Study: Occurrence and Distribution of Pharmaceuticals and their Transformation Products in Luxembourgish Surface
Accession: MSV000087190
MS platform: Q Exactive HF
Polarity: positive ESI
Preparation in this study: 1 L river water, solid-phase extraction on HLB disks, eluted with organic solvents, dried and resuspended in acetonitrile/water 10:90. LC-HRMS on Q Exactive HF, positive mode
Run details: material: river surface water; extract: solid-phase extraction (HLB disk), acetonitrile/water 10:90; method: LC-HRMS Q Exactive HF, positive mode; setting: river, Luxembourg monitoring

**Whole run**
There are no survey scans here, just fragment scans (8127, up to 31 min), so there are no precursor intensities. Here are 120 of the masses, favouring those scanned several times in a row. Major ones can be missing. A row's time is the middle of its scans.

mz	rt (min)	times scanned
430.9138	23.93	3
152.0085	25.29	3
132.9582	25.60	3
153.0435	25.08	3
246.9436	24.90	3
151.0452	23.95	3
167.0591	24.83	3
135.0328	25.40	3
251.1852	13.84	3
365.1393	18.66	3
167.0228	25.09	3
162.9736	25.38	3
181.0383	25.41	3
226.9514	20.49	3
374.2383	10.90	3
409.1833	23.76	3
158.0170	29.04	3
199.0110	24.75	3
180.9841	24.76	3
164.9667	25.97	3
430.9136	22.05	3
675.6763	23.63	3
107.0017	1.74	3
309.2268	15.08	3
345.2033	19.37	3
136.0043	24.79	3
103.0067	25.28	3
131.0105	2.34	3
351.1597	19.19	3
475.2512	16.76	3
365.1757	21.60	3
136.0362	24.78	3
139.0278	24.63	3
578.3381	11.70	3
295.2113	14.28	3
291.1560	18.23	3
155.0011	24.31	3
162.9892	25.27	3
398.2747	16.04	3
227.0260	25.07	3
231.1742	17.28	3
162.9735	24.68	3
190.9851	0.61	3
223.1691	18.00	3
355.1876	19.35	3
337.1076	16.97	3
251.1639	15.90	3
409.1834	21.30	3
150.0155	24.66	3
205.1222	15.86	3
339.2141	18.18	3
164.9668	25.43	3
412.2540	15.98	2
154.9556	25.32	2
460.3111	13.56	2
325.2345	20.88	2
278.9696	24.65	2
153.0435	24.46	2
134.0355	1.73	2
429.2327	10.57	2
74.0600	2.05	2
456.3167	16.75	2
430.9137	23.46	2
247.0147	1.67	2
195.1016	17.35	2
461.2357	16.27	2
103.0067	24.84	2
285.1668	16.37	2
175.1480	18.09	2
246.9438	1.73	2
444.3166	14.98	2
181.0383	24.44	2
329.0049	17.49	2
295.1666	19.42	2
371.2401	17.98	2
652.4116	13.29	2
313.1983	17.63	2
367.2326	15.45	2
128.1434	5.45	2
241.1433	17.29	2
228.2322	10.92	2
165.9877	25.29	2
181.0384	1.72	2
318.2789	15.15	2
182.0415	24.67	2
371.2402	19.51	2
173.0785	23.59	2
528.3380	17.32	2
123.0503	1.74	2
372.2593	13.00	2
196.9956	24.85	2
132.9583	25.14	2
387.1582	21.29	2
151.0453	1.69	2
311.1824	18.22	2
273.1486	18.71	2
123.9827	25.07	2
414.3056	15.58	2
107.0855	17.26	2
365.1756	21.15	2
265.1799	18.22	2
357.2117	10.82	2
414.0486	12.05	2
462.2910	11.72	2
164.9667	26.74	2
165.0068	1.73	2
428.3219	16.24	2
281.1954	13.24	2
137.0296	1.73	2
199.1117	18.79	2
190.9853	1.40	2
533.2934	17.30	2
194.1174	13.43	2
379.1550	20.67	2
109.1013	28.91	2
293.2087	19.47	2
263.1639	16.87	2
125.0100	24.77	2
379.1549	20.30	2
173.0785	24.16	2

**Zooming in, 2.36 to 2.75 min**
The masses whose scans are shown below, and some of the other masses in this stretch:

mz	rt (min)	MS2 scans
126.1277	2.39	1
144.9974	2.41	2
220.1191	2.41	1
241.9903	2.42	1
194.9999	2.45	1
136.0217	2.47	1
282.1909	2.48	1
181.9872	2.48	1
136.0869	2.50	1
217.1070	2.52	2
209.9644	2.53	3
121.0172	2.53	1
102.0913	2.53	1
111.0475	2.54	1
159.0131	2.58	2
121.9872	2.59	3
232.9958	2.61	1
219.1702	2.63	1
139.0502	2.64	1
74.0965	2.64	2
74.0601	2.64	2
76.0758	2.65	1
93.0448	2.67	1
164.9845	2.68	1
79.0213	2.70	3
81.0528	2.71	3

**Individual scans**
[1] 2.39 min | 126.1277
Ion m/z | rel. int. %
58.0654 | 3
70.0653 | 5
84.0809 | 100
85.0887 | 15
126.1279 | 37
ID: Composition C8H16N+; not identified further.
Chance of each structure for C8H16N [M]+:
- dimethyl-bis(prop-2-enyl)azanium, C=CC[N+](C)(C)CC=C (40%)
- something else (60%)
Peak assignments:
- 126.1279: C8H16N+ (precursor)
- 84.0809: C5H10N+
- 70.0653: C4H8N+

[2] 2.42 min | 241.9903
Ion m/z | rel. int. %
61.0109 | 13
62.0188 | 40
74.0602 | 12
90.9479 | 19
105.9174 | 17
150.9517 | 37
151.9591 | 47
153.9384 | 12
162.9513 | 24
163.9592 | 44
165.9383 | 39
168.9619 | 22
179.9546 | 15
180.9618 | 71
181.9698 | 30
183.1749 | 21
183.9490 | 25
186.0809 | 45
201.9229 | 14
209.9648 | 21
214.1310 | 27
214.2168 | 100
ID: Likely inorganic or metal-containing ion.

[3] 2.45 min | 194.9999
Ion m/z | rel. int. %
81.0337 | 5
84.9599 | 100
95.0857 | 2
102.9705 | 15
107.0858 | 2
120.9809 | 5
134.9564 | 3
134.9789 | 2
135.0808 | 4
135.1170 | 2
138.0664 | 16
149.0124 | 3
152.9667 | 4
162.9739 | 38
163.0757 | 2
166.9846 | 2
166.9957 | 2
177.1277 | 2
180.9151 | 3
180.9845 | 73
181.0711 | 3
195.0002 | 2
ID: Likely inorganic or metal-containing ion.

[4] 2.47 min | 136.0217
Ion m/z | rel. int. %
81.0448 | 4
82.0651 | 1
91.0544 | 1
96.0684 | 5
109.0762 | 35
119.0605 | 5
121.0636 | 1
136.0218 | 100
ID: Best ion formula, uncertain: C7H6NS+. This scan alone may not settle the call.

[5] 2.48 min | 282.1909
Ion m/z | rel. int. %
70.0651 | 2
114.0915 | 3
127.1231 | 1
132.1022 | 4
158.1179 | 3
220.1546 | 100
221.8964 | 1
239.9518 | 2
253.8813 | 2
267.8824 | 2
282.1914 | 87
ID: [M+H]+ of C12H27NO6; best candidate, uncertain: 2-[2-[bis[2-(2-hydroxyethoxy)ethyl]amino]ethoxy]ethanol, OCCOCCN(CCOCCO)CCOCCO.
Chance of each structure for C12H27NO6 [M+H]+:
- 2-[2-[bis[2-(2-hydroxyethoxy)ethyl]amino]ethoxy]ethanol, OCCOCCN(CCOCCO)CCOCCO (60%)
- 1-[1-[bis[1-(1-hydroxyethoxy)ethyl]amino]ethoxy]ethanol, CC(O)OC(C)N(C(C)OC(C)O)C(C)OC(C)O (6%)
- something else (34%)
Peak assignments:
- 282.1914: C12H28NO6+ (precursor)
- 220.1546: C10H22NO4+
- 132.1022: C6H14NO2+

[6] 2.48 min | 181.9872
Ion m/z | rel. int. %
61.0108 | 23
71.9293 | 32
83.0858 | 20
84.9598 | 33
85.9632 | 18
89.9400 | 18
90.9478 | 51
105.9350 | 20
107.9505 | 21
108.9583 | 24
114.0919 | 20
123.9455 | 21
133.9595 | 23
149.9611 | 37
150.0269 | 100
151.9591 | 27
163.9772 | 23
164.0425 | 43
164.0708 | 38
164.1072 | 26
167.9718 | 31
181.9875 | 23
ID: Likely inorganic or metal-containing ion.

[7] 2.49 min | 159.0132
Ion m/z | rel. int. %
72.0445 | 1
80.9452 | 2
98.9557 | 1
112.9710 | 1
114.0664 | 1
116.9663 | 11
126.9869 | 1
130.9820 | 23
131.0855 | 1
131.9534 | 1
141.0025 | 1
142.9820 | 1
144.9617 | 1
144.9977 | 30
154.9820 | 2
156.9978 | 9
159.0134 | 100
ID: Neutral losses: C2H4 to 130.9820, C3H6 to 116.9663.

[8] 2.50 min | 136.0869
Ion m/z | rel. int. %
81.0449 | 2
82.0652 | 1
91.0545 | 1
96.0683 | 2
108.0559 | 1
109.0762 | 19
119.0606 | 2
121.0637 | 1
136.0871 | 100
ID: Composition C7H10N3+; not identified further.
Peak assignments:
- 136.0871: C7H10N3+ (precursor)
- 119.0606: C7H7N2+
- 109.0762: C6H9N2+
- 82.0652: C5H8N+
- 81.0449: C4H5N2+

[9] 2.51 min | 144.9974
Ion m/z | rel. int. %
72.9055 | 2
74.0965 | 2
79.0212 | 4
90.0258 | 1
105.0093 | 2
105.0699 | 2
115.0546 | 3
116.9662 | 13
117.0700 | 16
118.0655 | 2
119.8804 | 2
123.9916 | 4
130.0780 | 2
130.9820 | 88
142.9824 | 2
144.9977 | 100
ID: Likely inorganic or metal-containing ion.

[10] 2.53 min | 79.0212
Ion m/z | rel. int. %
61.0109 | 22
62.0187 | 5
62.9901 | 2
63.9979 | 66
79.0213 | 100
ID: Dimethyl sulfoxide, C[S+](C)[O-]; C2H6OS, [M+H]+. No standard was run.
Chance of each structure for C2H6OS [M+H]+:
- Dimethyl sulfoxide, C[S+](C)[O-] (90%)
- something else (10%)
Peak assignments:
- 79.0213: C2H7OS+ (precursor)
- 61.0109: C2H5S+

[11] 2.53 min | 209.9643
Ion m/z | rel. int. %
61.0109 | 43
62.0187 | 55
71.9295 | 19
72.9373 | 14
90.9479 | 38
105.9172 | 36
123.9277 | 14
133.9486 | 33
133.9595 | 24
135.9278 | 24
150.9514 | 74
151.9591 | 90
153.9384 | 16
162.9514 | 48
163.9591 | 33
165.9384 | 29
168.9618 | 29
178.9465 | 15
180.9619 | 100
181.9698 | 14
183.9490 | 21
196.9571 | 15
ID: Likely inorganic or metal-containing ion.

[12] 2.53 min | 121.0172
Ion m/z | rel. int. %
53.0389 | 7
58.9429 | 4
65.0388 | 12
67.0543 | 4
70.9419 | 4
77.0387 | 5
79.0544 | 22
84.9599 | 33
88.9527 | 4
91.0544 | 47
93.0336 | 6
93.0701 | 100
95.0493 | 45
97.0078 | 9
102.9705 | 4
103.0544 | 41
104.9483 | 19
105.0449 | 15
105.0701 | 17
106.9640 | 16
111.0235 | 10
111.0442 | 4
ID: No confident match or formula.

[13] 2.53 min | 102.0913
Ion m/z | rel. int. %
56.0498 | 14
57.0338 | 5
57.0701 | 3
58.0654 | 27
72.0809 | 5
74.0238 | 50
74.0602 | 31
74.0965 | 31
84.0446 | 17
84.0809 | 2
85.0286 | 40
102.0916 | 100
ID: Composition C5H12NO+; not identified further.
Peak assignments:
- 102.0916: C5H12NO+ (precursor)
- 84.0809: C5H10N+
- 74.0965: C4H12N+
- 74.0602: C3H8NO+
- 72.0809: C4H10N+
- 58.0654: C3H8N+
- 57.0701: C4H9+
- 57.0338: C3H5O+
- 56.0498: C3H6N+

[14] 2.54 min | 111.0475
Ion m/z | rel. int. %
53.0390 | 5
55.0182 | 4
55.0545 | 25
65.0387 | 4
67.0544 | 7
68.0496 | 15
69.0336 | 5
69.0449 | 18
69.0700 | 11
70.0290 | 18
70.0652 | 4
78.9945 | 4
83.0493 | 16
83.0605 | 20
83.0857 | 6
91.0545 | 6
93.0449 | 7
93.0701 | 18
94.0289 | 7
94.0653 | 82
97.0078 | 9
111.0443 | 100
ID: Unknown.

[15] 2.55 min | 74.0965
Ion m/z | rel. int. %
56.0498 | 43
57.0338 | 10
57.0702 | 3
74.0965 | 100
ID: Best ion formula, uncertain: C4H12N+.

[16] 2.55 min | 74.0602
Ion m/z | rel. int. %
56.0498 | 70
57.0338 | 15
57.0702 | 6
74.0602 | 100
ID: C3H8NO+; most likely C3H7NO as [M+H]+. No structure assigned. This scan alone may not settle the call.
Chance of each structure for C3H7NO [M+H]+:
- 3-methylaziridin-2-ol, CC1NC1O (24%)
- Propanamide, CCC(N)=O (10%)
- N-Methylacetamide, CNC(C)=O (9%)
- something else (57%)
Peak assignments:
- 74.0602: C3H8NO+ (precursor)
- 57.0338: C3H5O+
- 56.0498: C3H6N+

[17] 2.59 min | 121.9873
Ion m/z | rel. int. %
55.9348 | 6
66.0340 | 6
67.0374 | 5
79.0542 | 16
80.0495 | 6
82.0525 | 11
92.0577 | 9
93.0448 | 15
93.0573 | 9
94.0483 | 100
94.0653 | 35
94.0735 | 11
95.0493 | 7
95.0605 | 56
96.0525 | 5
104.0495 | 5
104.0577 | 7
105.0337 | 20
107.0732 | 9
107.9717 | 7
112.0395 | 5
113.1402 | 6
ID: No confident match or formula.

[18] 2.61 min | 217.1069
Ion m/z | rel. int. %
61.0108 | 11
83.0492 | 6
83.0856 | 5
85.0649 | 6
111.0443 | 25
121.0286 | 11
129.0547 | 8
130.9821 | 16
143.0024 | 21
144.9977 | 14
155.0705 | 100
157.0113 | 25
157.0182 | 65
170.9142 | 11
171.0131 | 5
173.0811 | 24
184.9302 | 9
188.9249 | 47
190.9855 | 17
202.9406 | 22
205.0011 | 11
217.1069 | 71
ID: Composition C10H17O5+; not identified further. This scan alone may not settle the call.

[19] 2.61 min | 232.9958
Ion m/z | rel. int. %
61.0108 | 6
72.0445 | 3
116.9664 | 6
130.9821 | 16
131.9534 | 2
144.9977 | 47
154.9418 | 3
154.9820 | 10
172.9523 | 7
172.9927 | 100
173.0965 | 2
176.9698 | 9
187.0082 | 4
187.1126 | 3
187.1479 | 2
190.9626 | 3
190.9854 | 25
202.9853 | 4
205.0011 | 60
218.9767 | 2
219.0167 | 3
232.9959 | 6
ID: Neutral losses: CO to 205.0011, C2H2O to 190.9854.

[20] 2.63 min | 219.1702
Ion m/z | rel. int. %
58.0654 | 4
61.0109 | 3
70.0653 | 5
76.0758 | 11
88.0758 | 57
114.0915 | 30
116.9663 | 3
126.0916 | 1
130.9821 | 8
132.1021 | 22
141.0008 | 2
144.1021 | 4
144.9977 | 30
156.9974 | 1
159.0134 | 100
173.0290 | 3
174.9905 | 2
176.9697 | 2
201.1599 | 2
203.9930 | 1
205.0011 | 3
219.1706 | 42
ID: Composition C10H23N2O3+; not identified further. This scan alone may not settle the call.

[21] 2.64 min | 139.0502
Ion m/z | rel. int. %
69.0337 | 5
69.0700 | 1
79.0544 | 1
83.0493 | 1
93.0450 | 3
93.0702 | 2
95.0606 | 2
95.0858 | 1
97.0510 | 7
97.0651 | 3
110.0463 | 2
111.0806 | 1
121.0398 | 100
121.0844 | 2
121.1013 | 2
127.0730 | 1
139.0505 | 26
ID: [M+H]+ of C6H6N2O2; best candidate, uncertain: Urocanic acid, O=C(O)C=Cc1cnc[nH]1.
Chance of each structure for C6H6N2O2 [M+H]+:
- Urocanic acid, O=C(O)C=Cc1cnc[nH]1 (63%)
- something else (37%)
Peak assignments:
- 139.0505: C6H7N2O2+ (precursor)
- 121.0398: C6H5N2O+
- 69.0337: C4H5O+

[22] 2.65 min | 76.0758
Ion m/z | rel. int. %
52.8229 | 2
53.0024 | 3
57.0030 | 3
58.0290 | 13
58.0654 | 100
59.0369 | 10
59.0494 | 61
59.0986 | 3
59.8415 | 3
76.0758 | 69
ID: C3H10NO+; most likely C3H9NO as [M+H]+. No structure assigned. Likely class: Organonitrogen compounds.
Chance of each structure for C3H9NO [M+H]+:
- Alaninol, CC(N)CO (37%)
- 3-Amino-1-propanol, NCCCO (6%)
- 1-Amino-2-propanol, CC(O)CN (4%)
- something else (53%)
Peak assignments:
- 76.0758: C3H10NO+ (precursor)
- 59.0494: C3H7O+
- 58.0654: C3H8N+

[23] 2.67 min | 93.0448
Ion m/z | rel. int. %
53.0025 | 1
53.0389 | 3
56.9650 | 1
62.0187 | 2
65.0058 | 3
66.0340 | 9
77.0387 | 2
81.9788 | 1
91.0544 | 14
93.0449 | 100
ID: Best ion formula, uncertain: C5H5N2+.

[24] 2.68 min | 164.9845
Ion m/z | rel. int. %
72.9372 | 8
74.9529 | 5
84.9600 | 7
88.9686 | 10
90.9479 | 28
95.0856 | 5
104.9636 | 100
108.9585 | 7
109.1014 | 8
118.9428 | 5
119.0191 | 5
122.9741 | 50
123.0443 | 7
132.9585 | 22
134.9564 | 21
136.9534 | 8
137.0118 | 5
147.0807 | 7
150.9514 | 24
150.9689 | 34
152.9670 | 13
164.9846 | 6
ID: Likely inorganic or metal-containing ion.

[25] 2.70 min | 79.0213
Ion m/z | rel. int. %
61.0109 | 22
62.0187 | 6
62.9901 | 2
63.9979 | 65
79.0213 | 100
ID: Dimethyl sulfoxide, C[S+](C)[O-]; C2H6OS, [M+H]+. No standard was run.
Chance of each structure for C2H6OS [M+H]+:
- Dimethyl sulfoxide, C[S+](C)[O-] (90%)
- something else (10%)
Peak assignments:
- 79.0213: C2H7OS+ (precursor)
- 61.0109: C2H5S+

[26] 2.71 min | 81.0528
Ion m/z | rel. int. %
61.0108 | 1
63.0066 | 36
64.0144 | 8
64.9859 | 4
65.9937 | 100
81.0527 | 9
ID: Best ion formula, uncertain: C5H6N+. What was isolated is the M+1 isotope of that ion.

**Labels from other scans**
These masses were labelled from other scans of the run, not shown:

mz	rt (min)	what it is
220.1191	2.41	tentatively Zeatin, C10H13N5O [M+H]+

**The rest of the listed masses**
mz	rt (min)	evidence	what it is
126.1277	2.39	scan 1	C8H16N+
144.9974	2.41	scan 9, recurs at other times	probably an inorganic or metal-containing ion (perhaps background, or a peak's tail)
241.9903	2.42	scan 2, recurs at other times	probably an inorganic or metal-containing ion (perhaps background, or a peak's tail)
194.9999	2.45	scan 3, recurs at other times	probably an inorganic or metal-containing ion (perhaps background, or a peak's tail)
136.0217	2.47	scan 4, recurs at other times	tentatively C7H6NS+ (perhaps background, or a peak's tail)
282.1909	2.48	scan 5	tentatively 2-[2-[bis[2-(2-hydroxyethoxy)ethyl]amino]ethoxy]ethanol, C12H27NO6 [M+H]+, usually a lab contaminant
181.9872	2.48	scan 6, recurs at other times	probably an inorganic or metal-containing ion (perhaps background, or a peak's tail)
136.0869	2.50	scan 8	C7H10N3+
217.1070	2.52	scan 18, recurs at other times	probably C10H17O5+ (perhaps background, or a peak's tail)
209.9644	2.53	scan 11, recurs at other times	probably an inorganic or metal-containing ion (perhaps background, or a peak's tail)
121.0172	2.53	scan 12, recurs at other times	no label (perhaps background, or a peak's tail)
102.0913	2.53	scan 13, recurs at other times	C5H12NO+ (perhaps background, or a peak's tail)
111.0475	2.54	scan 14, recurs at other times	no label (perhaps background, or a peak's tail)
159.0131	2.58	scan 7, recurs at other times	no label (perhaps background, or a peak's tail)
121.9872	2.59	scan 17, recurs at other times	no label (perhaps background, or a peak's tail)
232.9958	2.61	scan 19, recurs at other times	no label (perhaps background, or a peak's tail)
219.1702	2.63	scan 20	probably C10H23N2O3+
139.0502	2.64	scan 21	tentatively Urocanic acid, C6H6N2O2 [M+H]+
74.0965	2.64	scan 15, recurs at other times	tentatively C4H12N+ (perhaps background, or a peak's tail)
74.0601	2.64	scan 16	probably C3H7NO [M+H]+
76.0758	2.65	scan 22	probably C3H9NO [M+H]+
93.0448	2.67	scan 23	tentatively C5H5N2+
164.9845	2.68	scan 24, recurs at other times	probably an inorganic or metal-containing ion (perhaps background, or a peak's tail)
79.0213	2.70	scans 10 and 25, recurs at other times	Dimethyl sulfoxide, C2H6OS [M+H]+, usually a lab contaminant (perhaps background, or a peak's tail)
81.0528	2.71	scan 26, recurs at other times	perhaps an isotope peak of C5H6N+ (perhaps background, or a peak's tail)